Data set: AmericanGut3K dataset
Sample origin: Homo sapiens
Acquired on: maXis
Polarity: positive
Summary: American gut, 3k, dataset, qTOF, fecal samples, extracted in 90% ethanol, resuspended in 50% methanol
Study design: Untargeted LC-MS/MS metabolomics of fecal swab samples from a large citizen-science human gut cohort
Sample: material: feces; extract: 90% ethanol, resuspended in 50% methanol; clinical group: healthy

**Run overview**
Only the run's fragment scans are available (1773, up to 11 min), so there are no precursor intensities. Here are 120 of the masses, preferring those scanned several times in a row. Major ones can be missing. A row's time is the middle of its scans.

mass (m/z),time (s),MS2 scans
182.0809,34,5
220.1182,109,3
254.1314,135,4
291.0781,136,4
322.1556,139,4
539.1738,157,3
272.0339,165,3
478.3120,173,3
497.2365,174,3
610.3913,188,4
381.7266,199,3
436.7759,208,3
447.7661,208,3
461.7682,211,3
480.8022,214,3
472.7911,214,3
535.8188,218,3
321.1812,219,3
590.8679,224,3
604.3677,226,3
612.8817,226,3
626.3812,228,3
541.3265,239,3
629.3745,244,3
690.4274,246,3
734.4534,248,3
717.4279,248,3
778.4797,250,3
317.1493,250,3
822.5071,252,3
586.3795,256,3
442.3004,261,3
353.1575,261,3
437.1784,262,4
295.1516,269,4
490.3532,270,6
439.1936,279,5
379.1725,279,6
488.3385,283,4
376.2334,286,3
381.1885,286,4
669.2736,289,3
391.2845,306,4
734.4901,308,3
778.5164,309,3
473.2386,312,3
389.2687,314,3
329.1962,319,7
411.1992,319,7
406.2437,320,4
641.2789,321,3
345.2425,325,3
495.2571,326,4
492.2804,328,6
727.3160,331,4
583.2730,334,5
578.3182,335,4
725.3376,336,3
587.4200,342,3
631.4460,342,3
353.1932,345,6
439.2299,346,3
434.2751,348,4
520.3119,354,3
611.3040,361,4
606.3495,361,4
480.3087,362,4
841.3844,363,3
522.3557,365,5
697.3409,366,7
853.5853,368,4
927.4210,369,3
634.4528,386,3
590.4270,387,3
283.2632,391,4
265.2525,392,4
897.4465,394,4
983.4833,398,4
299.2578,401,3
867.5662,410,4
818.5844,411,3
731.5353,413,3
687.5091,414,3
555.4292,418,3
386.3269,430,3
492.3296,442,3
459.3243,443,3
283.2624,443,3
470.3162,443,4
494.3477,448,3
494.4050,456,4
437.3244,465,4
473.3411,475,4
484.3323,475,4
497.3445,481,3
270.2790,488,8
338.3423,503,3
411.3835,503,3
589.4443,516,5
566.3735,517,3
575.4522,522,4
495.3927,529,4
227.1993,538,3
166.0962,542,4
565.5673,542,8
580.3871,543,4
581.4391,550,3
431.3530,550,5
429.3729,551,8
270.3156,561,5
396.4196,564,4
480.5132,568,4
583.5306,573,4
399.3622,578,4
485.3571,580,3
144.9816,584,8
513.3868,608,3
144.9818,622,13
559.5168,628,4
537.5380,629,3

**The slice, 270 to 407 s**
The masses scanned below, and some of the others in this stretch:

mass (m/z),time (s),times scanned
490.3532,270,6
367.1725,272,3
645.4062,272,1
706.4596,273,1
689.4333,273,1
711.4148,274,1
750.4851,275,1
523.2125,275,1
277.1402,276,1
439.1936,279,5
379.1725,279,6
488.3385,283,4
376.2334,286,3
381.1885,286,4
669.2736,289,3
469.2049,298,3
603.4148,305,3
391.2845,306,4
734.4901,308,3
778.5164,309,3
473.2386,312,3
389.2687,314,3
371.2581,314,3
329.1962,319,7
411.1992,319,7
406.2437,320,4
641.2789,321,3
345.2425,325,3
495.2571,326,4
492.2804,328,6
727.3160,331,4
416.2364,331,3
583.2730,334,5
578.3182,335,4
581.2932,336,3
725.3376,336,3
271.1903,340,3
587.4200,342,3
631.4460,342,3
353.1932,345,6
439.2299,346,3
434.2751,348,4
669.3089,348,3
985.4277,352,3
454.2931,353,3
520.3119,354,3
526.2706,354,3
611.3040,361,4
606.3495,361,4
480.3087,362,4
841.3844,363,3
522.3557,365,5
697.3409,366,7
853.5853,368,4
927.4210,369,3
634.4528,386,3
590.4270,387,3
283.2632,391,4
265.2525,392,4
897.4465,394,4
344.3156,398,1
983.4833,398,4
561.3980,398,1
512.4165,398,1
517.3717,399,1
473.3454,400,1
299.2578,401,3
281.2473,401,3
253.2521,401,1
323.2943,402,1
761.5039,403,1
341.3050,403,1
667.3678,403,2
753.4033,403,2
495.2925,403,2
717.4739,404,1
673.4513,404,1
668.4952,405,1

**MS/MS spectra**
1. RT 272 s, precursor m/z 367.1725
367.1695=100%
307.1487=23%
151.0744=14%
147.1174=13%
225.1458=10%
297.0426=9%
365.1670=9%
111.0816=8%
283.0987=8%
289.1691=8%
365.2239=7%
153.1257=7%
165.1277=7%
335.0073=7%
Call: Best ion formula, uncertain: C17H28NaO7+.

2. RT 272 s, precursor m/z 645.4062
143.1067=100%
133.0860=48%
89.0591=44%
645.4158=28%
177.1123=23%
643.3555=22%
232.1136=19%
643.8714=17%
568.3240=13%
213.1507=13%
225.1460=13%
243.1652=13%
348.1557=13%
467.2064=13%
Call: Best ion formula, uncertain: C30H61O14+.

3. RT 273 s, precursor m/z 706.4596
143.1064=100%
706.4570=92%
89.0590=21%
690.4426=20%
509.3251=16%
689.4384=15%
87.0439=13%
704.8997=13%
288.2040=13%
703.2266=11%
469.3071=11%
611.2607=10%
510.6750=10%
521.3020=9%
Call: Best ion formula, uncertain: C32H68NO15+. This scan alone may not settle the call. Estimated probability 0.80.
Peak assignments: 87.0439 C4H7O2+; 89.0590 C4H9O2+; 143.1064 C8H15O2+; 706.4570 C32H68NO15+ precursor

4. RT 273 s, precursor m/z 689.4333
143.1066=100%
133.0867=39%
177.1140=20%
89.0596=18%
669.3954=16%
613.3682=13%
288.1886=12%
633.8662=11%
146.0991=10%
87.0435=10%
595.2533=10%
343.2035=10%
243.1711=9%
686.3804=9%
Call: Best ion formula, uncertain: C32H65O15+. This ion alone may not settle the call. Estimated probability 0.77.
Peak assignments: 87.0435 C4H7O2+; 89.0596 C4H9O2+; 143.1066 C8H15O2+; 343.2035 C25H27O+

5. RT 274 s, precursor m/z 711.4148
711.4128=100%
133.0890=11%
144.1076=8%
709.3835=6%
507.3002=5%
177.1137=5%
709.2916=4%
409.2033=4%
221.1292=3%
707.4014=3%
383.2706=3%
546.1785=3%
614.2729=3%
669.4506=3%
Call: Best ion formula, uncertain: C32H64NaO15+. This ion alone may not settle the call.

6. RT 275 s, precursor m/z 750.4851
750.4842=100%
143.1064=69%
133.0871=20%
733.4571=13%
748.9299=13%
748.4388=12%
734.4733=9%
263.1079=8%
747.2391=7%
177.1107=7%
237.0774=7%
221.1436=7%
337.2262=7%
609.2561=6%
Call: Best ion formula, uncertain: C34H72NO16+. This scan alone may not settle the call. Estimated probability 0.69.
Possible structures for C34H68O16 [M+NH4]+ (probability): CCCCCC(=O)OCCOCCOCCOCCOCCOCCOCCOCCOCCOCCOCCOCCOCCOCCO (in silico) 13%; none of these 87%
Peak assignments: 143.1064 C8H15O2+; 237.0774 C15H11NO2+•; 733.4571 C34H69O16+ (loss of NH3); 750.4842 C34H72NO16+ precursor

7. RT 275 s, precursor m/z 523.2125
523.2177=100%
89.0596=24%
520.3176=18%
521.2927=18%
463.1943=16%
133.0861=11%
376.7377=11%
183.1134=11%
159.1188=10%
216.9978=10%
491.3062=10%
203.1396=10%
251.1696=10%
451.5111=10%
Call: Best ion formula, uncertain: C24H36NaO11+. This scan alone may not settle the call.

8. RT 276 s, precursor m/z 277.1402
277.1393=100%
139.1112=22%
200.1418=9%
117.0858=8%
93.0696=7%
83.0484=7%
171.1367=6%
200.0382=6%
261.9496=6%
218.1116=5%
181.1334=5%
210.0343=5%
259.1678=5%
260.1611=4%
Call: Best ion formula, uncertain: C14H22NaO4+. This ion alone may not settle the call.

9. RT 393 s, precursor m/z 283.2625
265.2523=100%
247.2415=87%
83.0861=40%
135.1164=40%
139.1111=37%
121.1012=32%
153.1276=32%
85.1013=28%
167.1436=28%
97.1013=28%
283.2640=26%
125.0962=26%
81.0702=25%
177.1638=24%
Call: Ion formula C18H35O2+; adduct and structure open. Estimated probability 1.00.
Peak assignments: 81.0702 C6H9+; 83.0861 C6H11+; 85.1013 C6H13+; 97.1013 C7H13+; 121.1012 C9H13+; 125.0962 C8H13O+; 135.1164 C10H15+; 139.1111 C9H15O+; 153.1276 C10H17O+; 167.1436 C11H19O+; 247.2415 C18H31+ (loss of 2 H2O); 265.2523 C18H33O+ (loss of H2O); 283.2640 C18H35O2+ precursor

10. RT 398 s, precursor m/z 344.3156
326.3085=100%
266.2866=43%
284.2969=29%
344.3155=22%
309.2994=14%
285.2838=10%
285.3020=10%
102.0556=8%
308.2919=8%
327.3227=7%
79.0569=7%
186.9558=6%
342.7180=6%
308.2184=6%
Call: Ion formula C20H42NO3+; adduct and structure open. This scan alone may not settle the call.

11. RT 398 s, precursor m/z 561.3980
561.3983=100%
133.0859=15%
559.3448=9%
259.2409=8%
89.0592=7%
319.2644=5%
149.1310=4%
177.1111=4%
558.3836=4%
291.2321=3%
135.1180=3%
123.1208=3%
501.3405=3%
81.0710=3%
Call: Best ion formula, uncertain: C28H58NaO9+. This scan alone may not settle the call.

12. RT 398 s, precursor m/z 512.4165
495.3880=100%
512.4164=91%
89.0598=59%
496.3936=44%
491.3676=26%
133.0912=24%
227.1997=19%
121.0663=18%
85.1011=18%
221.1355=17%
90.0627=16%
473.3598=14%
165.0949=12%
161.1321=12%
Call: Ion formula C26H58NO8+; adduct and structure open. This scan alone may not settle the call.

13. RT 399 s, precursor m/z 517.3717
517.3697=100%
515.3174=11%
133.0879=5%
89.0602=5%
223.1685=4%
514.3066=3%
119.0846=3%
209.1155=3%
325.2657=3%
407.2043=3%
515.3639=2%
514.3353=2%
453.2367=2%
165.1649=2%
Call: Best ion formula, uncertain: C28H53O8+. This scan alone may not settle the call.

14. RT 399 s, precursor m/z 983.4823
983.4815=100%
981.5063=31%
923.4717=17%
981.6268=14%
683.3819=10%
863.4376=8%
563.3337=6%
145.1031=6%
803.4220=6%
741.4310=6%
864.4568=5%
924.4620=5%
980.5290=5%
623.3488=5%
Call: Best ion formula, uncertain: C47H76NaO20+. This scan alone may not settle the call.

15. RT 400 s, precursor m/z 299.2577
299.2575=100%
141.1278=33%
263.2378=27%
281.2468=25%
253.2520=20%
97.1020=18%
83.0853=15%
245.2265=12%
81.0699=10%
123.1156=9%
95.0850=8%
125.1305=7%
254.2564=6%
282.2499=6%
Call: Ion formula C18H35O3+; adduct and structure open. Estimated probability 1.00.
Peak assignments: 81.0699 C6H9+; 83.0853 C6H11+; 95.0850 C7H11+; 97.1020 C7H13+; 123.1156 C9H15+; 141.1278 C9H17O+; 245.2265 C18H29+ (loss of 3 H2O); 253.2520 C17H33O+ (loss of CH2O2); 263.2378 C18H31O+ (loss of 2 H2O); 281.2468 C18H33O2+ (loss of H2O); 299.2575 C18H35O3+ precursor

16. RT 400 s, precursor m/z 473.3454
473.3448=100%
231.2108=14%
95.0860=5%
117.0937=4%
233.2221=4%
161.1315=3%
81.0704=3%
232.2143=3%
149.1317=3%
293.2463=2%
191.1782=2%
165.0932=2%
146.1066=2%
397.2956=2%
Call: Best ion formula, uncertain: C24H50NaO7+. This ion alone may not settle the call. Estimated probability 0.67.
Peak assignments: 81.0704 C6H9+; 95.0860 C7H11+; 149.1317 C11H17+; 161.1315 C12H17+; 191.1782 C14H23+; 231.2108 C17H27+; 293.2463 C17H34NaO2+; 473.3448 C24H50NaO7+ precursor

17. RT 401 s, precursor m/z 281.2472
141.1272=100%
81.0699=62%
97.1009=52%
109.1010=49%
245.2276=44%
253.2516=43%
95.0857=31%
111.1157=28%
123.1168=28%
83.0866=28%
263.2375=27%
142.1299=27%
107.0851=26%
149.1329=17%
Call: Ion formula C18H33O2+; adduct and structure open. Estimated probability 1.00.
Peak assignments: 81.0699 C6H9+; 95.0857 C7H11+; 97.1009 C7H13+; 107.0851 C8H11+; 109.1010 C8H13+; 111.1157 C8H15+; 123.1168 C9H15+; 141.1272 C9H17O+; 149.1329 C11H17+; 253.2516 C17H33O+ (loss of CO); 263.2375 C18H31O+ (loss of H2O)

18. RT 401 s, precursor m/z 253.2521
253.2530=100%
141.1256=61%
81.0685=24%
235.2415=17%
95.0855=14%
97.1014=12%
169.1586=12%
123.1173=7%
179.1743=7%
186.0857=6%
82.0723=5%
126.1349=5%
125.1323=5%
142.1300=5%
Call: Ion formula C17H33O+; adduct and structure open. This scan alone may not settle the call.

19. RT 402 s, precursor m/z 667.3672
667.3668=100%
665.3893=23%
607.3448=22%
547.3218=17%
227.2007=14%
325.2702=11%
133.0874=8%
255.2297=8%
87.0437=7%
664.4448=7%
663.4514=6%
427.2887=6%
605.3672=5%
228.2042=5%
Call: Precursor loses C2H4O2 to 607.3448. Small ions: 87.0437 C4H7O2+.

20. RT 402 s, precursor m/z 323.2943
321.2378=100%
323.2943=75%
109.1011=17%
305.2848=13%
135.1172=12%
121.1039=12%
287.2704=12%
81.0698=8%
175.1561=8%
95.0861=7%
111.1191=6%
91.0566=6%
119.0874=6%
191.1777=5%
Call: Ion formula C21H39O2+; adduct and structure open. This scan alone may not settle the call.

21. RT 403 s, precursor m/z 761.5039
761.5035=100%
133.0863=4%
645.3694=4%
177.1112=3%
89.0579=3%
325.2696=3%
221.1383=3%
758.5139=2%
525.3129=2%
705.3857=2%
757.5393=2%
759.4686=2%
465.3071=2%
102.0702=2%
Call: Best ion formula, uncertain: C40H73O13+.

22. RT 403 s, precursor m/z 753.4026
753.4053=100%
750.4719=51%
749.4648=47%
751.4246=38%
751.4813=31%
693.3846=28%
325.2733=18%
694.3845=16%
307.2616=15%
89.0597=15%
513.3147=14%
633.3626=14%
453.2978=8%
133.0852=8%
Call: Small ions: 89.0597 C4H9O2+. Possible markers: 89.0597 (polyethylene glycol unit).

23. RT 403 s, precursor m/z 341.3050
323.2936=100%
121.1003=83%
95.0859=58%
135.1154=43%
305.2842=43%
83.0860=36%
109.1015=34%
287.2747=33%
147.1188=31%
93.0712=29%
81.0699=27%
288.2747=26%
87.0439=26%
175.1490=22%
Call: Ion C21H41O3+, likely [M+H]+ of C21H40O3; structure open. Estimated probability 0.96.
Possible structures for C21H40O3 [M+H]+ (probability): henicosa-12,15-diene-1,2,4-triol, CCCCCC=CCC=CCCCCCCCC(O)CC(O)CO 27%; henicosa-12,15-diene-1,2,3-triol, CCCCCC=CCC=CCCCCCCCCC(O)C(O)CO 5%; none of these 68%
Peak assignments: 81.0699 C6H9+; 83.0860 C6H11+; 87.0439 C4H7O2+; 95.0859 C7H11+; 109.1015 C8H13+; 121.1003 C9H13+; 305.2842 C21H37O+ (loss of 2 H2O); 323.2936 C21H39O2+ (loss of H2O)

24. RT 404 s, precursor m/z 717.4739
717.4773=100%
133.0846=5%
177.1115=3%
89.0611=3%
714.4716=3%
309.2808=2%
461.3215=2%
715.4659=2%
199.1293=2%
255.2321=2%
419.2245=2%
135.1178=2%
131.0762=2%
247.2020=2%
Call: Best ion formula, uncertain: C38H69O12+. This scan alone may not settle the call.

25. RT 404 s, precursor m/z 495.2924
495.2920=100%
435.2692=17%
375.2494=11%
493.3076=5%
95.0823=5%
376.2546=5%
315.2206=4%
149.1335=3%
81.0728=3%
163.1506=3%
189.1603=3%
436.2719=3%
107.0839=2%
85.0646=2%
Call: Best ion formula, uncertain: C25H44NaO8+. Estimated probability 0.82.
Peak assignments: 85.0646 C5H9O+; 375.2494 C21H36NaO4+; 435.2692 C23H40NaO6+ (loss of C2H4O2); 495.2920 C25H44NaO8+ precursor

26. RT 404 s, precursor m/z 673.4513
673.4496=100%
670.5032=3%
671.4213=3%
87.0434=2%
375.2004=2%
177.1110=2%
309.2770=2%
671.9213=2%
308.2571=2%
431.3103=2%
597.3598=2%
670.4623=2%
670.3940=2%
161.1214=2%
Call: Best ion formula, uncertain: C36H65O11+. This scan alone may not settle the call.

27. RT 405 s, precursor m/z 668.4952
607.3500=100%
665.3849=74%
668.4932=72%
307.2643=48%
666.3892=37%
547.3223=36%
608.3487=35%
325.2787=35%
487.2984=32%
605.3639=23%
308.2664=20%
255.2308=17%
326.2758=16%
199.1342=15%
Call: No annotation.

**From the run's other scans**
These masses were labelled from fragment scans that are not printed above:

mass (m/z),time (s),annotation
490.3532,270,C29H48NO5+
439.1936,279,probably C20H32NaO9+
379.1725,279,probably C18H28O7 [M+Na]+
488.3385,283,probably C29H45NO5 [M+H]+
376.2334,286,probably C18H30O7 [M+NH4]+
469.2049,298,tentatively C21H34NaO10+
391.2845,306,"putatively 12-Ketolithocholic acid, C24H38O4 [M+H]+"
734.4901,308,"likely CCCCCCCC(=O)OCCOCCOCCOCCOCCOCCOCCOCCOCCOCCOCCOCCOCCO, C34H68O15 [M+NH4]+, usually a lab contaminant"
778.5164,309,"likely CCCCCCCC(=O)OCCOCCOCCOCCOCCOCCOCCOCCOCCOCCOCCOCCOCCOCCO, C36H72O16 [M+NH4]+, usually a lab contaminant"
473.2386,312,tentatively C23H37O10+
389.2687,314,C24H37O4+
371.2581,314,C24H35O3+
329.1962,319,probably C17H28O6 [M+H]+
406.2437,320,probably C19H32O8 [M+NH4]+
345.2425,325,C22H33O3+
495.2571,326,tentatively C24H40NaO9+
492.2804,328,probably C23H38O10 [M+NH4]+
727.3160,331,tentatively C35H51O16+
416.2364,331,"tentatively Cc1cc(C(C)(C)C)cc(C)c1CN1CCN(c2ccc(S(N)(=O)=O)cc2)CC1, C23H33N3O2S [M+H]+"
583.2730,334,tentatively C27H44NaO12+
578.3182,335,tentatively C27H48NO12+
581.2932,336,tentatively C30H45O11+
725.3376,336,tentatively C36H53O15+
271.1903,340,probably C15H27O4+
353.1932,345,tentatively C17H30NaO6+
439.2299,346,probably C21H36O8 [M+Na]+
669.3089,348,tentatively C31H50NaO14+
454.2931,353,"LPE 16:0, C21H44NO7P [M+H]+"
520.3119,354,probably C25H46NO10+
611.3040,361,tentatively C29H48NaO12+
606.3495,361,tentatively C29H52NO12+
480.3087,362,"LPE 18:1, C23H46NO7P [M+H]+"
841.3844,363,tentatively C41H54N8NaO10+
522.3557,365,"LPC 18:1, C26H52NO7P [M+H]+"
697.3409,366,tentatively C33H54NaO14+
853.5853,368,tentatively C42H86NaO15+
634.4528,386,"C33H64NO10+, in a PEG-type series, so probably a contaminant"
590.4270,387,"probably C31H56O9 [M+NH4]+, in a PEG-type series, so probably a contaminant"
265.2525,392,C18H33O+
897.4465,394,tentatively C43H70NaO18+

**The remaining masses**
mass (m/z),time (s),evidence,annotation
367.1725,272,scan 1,tentatively C17H28NaO7+
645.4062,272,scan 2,"tentatively C30H61O14+, in a PEG-type series, so probably a contaminant"
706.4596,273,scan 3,"tentatively C32H68NO15+, in a PEG-type series, so probably a contaminant"
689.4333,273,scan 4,"tentatively C32H65O15+, in a PEG-type series, so probably a contaminant"
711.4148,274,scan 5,tentatively C32H64NaO15+
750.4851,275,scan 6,"tentatively C34H72NO16+, in a PEG-type series, so probably a contaminant"
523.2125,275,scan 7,tentatively C24H36NaO11+
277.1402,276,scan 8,tentatively C14H22NaO4+
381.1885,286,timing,probably [M+Na]+ of the molecule that gives 376.2334 (C18H30O7)
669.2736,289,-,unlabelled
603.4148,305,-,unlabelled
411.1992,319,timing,probably [M+Na]+ of the molecule that gives 406.2437 (C19H32O8)
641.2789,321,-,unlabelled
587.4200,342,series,"likely an ethoxylated polymer, in a series 44.026 Da apart in neutral mass"
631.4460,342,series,"likely an ethoxylated polymer, in a series 44.026 Da apart in neutral mass"
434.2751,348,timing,probably [M+NH4]+ of the molecule that gives 439.2299 (C21H36O8)
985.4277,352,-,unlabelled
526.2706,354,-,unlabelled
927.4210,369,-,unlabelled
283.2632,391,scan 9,C18H35O2+
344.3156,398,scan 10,probably C20H42NO3+
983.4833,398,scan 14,tentatively C47H76NaO20+
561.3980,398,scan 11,"tentatively C28H58NaO9+, in a PEG-type series, so probably a contaminant"
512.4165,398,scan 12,probably C26H58NO8+
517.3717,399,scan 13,"tentatively C28H53O8+, in a PEG-type series, so probably a contaminant"
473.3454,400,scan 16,"tentatively C24H50NaO7+, in a PEG-type series, so probably a contaminant"
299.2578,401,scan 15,C18H35O3+
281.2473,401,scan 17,C18H33O2+
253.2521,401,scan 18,probably C17H33O+
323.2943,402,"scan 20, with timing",probably [M+H-H2O]+ of the molecule that gives 341.3050 (C21H40O3)
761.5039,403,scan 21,tentatively C40H73O13+
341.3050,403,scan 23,probably C21H40O3 [M+H]+
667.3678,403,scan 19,unlabelled
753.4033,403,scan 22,unlabelled
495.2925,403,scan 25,tentatively C25H44NaO8+
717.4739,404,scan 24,tentatively C38H69O12+
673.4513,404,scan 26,tentatively C36H65O11+
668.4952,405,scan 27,unlabelled

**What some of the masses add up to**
- At 286 s, 2 masses probably come from one molecule, C18H30O7: 376.2334 [M+NH4]+ and 381.1885 [M+Na]+.
- At 320 s, 2 masses probably come from one molecule, C19H32O8: 406.2437 [M+NH4]+ and 411.1992 [M+Na]+.
- At 346 s, 2 masses probably come from one molecule, C21H36O8: 439.2299 [M+Na]+ and 434.2751 [M+NH4]+.
- At 403 s, 2 masses probably come from one molecule, C21H40O3: 341.3050 [M+H]+ and 323.2943 [M+H-H2O]+.